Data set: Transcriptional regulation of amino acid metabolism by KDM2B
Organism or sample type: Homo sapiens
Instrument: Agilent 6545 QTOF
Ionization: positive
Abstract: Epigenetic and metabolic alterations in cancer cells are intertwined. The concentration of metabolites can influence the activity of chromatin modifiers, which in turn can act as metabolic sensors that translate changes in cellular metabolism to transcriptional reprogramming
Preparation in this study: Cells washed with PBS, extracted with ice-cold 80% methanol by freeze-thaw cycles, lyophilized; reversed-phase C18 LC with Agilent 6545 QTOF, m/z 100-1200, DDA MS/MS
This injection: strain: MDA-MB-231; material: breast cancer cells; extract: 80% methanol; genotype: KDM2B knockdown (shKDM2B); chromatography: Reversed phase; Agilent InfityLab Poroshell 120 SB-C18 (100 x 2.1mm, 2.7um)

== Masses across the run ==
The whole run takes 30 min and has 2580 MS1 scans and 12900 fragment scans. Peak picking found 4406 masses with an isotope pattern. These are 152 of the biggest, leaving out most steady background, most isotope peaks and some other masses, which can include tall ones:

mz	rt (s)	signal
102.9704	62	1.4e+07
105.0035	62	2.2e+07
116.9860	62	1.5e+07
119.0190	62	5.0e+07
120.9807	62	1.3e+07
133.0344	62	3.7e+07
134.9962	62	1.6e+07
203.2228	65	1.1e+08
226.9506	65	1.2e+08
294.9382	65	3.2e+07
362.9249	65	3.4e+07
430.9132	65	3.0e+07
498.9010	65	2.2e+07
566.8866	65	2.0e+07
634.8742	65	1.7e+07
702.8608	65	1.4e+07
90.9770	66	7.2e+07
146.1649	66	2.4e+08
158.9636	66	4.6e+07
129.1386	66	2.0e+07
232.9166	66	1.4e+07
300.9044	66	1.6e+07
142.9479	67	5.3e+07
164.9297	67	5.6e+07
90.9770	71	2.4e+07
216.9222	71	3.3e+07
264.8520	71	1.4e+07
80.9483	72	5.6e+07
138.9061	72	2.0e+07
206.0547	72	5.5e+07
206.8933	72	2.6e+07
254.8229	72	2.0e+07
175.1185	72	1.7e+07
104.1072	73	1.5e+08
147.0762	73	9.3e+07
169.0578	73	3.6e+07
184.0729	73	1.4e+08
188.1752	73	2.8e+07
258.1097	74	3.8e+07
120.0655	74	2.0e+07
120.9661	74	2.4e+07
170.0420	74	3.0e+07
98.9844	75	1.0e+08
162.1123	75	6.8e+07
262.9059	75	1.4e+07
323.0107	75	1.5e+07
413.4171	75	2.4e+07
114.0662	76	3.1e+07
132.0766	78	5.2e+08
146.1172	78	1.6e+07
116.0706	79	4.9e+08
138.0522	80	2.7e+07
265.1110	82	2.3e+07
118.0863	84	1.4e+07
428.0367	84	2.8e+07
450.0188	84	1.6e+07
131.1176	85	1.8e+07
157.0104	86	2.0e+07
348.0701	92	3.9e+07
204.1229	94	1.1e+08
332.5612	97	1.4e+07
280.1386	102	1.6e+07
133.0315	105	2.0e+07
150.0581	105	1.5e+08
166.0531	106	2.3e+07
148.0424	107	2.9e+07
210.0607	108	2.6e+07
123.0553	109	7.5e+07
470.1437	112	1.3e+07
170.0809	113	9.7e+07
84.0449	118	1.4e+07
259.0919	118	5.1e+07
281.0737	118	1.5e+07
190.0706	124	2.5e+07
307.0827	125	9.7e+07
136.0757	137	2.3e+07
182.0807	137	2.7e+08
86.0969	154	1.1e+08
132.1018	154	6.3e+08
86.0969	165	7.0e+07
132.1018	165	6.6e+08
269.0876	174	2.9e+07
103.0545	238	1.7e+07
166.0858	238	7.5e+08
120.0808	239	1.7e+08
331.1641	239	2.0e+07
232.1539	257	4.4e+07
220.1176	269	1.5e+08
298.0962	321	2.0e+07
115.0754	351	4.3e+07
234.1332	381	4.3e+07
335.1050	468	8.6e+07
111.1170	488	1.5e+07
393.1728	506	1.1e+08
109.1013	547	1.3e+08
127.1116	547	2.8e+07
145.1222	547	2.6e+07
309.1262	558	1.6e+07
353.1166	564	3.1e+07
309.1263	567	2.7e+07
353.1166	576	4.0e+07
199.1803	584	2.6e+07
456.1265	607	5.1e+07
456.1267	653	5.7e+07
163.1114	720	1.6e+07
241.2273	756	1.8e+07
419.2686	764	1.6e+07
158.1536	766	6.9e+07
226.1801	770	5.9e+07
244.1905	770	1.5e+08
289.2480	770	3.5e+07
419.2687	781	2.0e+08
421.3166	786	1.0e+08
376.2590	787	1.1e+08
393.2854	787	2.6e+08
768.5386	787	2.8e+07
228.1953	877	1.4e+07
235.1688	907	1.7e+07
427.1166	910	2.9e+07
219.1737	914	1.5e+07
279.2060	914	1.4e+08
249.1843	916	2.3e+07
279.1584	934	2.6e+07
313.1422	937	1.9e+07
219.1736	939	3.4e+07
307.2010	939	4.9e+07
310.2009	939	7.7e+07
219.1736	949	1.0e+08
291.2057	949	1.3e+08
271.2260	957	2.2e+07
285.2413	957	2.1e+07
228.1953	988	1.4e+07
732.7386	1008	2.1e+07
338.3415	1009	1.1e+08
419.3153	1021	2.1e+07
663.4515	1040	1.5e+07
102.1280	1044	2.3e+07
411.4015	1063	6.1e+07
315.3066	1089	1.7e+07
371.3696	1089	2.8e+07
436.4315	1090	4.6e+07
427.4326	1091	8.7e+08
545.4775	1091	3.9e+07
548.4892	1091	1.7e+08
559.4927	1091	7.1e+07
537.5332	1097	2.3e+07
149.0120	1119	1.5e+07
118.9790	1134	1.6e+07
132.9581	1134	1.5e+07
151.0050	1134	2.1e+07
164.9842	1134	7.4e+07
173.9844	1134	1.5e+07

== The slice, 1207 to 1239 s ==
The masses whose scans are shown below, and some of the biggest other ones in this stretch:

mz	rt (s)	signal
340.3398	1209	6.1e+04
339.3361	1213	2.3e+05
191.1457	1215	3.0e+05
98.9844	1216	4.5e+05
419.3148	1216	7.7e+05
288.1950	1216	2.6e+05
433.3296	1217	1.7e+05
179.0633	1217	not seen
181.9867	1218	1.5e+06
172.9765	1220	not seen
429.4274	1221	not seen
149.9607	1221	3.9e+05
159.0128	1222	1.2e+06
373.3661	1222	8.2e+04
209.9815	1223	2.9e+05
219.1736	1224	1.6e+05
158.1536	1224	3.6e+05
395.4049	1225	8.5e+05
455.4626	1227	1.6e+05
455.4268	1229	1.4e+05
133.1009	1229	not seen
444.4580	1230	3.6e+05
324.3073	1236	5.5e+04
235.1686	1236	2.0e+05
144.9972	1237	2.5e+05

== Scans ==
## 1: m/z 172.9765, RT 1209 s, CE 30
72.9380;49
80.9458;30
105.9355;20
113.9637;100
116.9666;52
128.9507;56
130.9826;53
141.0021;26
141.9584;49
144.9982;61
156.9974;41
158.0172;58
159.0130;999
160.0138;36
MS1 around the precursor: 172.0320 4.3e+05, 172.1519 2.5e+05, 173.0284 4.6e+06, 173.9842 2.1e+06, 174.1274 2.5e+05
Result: Likely inorganic or metal-containing ion. Confidence 0.80.

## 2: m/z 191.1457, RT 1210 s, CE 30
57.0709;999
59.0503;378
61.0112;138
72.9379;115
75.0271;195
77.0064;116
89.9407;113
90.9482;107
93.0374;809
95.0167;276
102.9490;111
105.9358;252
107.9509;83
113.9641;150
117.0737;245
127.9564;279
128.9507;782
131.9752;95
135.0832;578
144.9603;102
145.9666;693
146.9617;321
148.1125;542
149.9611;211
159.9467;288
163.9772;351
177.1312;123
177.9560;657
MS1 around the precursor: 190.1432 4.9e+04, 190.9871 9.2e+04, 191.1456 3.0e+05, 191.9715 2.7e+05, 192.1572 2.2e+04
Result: Precursor loses C4H8 to 135.0832.

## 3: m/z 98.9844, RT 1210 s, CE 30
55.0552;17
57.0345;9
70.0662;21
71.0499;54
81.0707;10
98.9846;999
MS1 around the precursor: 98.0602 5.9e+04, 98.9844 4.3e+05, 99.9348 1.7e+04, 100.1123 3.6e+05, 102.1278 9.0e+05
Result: No annotation.

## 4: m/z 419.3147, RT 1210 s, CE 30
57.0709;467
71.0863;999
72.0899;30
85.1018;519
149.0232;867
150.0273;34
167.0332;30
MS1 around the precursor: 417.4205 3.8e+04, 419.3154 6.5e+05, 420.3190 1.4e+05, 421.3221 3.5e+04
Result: Fragments with one fitting formula: 85.1018 C6H13+, 71.0863 C5H11+.

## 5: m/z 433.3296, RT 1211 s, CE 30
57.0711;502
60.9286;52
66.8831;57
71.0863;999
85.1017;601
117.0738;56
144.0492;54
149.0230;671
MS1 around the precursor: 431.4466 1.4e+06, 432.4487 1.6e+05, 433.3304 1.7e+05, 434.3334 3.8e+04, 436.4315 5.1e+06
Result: Best ion formula, uncertain: C27H45O4+. This spectrum alone may not be enough to confirm it. Confidence 0.55.
Fragment ions: 149.0230 C8H5O3+ | 85.1017 C6H13+ | 71.0863 C5H11+ | 57.0711 C4H9+

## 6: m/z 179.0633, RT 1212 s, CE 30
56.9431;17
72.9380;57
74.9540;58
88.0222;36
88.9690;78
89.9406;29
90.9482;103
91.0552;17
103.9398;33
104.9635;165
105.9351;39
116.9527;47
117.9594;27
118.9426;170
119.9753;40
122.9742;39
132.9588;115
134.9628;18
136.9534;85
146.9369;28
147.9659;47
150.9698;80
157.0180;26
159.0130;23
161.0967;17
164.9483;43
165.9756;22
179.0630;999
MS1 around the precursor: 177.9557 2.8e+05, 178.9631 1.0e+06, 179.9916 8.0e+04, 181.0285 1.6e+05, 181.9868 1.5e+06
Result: Likely inorganic or metal-containing ion. Confidence 0.80.

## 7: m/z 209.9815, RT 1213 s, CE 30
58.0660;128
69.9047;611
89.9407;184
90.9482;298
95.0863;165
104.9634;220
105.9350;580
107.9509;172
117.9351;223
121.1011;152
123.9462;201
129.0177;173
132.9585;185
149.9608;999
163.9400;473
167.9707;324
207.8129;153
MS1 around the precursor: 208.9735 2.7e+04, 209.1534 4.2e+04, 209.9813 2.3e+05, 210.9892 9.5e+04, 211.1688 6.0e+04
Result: Likely inorganic or metal-containing ion. Confidence 0.80.

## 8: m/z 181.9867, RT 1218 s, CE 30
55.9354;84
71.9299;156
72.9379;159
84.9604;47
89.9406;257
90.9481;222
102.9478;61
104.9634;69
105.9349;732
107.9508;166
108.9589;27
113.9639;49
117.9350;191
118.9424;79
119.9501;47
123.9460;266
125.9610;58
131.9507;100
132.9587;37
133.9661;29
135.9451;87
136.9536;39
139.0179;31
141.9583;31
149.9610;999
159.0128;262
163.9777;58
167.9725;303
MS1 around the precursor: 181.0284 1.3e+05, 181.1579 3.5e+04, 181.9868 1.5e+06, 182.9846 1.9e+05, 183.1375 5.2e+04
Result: Likely inorganic or metal-containing ion. Confidence 0.80.

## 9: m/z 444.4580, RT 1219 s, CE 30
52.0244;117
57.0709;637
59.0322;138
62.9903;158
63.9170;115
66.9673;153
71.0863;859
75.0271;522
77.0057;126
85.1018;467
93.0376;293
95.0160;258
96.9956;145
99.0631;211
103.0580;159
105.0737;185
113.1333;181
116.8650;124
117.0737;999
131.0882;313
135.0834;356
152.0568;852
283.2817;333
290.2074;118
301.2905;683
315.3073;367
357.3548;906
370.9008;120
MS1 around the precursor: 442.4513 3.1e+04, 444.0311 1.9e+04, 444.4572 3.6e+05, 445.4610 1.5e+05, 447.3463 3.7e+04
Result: Fragments with one fitting formula: 113.1333 C8H17+, 85.1018 C6H13+, 71.0863 C5H11+.

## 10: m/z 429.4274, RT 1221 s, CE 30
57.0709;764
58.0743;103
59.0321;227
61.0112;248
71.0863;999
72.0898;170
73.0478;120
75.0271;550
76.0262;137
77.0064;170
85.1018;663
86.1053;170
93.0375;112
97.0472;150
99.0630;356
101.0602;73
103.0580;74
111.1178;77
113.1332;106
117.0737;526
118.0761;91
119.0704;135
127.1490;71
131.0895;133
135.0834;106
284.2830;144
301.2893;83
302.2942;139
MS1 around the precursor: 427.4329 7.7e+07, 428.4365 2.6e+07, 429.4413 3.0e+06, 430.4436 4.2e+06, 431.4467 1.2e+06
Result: Fragments with one fitting formula: 127.1490 C9H19+, 119.0704 C5H11O3+, 113.1332 C8H17+, 111.1178 C8H15+, 101.0602 C5H9O2+, 85.1018 C6H13+, 71.0863 C5H11+.

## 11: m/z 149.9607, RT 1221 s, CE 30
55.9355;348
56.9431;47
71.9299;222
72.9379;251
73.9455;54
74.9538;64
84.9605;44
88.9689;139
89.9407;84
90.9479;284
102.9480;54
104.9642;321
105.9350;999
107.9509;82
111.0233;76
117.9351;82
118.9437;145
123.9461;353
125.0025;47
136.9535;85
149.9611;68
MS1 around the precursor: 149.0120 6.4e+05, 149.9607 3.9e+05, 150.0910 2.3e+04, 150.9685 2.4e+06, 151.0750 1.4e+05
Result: Likely inorganic or metal-containing ion. Confidence 0.80.

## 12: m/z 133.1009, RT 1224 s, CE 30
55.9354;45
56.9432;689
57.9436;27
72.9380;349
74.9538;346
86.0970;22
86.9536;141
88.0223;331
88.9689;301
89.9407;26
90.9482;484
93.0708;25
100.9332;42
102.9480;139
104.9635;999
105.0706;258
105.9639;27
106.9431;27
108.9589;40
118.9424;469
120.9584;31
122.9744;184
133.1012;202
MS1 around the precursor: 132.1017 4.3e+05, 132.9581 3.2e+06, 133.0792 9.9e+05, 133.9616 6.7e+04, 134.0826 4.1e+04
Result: Likely inorganic or metal-containing ion. Confidence 0.80.

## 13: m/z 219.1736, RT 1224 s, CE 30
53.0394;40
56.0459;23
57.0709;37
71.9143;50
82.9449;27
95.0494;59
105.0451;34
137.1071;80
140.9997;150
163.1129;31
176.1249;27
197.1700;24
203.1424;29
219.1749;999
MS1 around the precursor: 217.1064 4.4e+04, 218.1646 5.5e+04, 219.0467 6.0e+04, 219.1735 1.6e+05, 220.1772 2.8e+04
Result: Best ion formula, uncertain: C15H23O+. This spectrum alone may not be enough to confirm it.

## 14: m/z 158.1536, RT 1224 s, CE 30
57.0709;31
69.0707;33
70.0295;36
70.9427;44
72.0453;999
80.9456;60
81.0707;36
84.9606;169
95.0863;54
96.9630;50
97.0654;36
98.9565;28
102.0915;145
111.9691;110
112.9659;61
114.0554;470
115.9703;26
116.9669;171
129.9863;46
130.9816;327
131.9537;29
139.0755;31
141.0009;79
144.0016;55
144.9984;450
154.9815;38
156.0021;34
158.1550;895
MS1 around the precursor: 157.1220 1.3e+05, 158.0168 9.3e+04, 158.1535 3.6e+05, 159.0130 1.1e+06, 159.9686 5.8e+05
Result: Likely formula C9H19NO ([M+H]+, ion C9H20NO+).

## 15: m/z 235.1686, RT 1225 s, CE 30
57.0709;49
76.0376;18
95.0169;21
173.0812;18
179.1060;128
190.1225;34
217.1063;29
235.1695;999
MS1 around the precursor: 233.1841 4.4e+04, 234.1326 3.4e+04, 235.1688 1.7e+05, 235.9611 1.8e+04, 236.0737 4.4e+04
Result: Ion formula C15H23O2+; adduct and structure open. A better scan would help confirm this.

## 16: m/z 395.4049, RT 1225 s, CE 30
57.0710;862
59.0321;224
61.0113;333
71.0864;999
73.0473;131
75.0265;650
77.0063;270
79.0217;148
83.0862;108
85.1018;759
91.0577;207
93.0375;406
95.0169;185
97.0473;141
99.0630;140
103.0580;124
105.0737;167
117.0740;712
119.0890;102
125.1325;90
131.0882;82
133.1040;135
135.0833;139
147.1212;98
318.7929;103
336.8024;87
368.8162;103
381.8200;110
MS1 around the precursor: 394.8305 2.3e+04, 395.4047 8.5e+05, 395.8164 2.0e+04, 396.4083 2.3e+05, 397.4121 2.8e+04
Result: Fragments with one fitting formula: 125.1325 C9H17+, 85.1018 C6H13+, 83.0862 C6H11+, 71.0864 C5H11+.

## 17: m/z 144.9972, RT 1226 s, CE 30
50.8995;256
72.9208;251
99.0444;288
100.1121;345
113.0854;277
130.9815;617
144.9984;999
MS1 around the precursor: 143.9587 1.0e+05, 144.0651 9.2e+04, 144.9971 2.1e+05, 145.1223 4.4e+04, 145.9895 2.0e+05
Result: Likely inorganic or metal-containing ion. A better scan would help confirm this. Confidence 0.78.

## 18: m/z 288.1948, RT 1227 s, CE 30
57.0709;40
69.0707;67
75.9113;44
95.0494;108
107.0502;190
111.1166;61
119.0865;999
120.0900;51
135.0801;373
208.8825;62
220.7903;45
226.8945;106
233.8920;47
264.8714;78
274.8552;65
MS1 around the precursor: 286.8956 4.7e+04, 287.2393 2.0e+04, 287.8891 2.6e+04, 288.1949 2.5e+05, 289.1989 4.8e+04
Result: Best ion formula, uncertain: C18H26NO2+. This spectrum alone may not be enough to confirm it. Confidence 0.82.
Fragment ions: 135.0801 C9H11O+ | 119.0865 C9H11+ | 111.1166 C8H15+ | 107.0502 C7H7O+ | 95.0494 C6H7O+ | 69.0707 C5H9+

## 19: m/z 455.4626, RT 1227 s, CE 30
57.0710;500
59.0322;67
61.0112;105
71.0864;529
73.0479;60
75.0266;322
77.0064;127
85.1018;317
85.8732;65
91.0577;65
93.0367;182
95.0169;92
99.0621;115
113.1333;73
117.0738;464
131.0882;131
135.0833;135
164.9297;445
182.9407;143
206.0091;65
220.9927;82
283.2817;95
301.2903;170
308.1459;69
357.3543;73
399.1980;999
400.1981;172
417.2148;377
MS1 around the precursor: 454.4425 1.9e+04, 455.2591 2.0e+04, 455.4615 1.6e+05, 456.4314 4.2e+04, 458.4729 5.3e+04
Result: Fragments with one fitting formula: 113.1333 C8H17+, 85.1018 C6H13+.

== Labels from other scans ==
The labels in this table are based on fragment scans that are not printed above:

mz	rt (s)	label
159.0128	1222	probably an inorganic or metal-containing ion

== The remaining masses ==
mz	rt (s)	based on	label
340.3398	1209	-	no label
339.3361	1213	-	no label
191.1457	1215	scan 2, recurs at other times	no label (perhaps background, or a peak's tail)
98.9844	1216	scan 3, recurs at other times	no label (perhaps background, or a peak's tail)
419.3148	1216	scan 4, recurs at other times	no label (perhaps background, or a peak's tail)
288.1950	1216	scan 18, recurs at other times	tentatively C18H26NO2+ (perhaps background, or a peak's tail)
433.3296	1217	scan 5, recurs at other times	tentatively C27H45O4+ (perhaps background, or a peak's tail)
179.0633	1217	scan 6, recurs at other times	probably an inorganic or metal-containing ion (not in the survey scan, so doubtful) (perhaps background, or a peak's tail)
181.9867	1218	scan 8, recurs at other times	probably an inorganic or metal-containing ion (perhaps background, or a peak's tail)
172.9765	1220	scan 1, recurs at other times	probably an inorganic or metal-containing ion (not in the survey scan, so doubtful) (perhaps background, or a peak's tail)
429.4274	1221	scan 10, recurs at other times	no label (perhaps background, or a peak's tail)
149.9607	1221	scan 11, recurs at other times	probably an inorganic or metal-containing ion (perhaps background, or a peak's tail)
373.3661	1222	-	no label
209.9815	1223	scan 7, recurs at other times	probably an inorganic or metal-containing ion (perhaps background, or a peak's tail)
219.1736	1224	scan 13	tentatively C15H23O+
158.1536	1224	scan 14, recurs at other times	probably C9H19NO [M+H]+ (perhaps background, or a peak's tail)
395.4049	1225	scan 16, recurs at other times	no label (perhaps background, or a peak's tail)
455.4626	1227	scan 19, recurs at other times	no label (perhaps background, or a peak's tail)
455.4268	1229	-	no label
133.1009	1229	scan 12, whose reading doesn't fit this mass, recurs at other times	no label (perhaps background, or a peak's tail)
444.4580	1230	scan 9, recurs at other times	no label (perhaps background, or a peak's tail)
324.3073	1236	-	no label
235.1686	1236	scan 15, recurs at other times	probably C15H23O2+ (perhaps background, or a peak's tail)
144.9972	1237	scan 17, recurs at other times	probably an inorganic or metal-containing ion (perhaps background, or a peak's tail)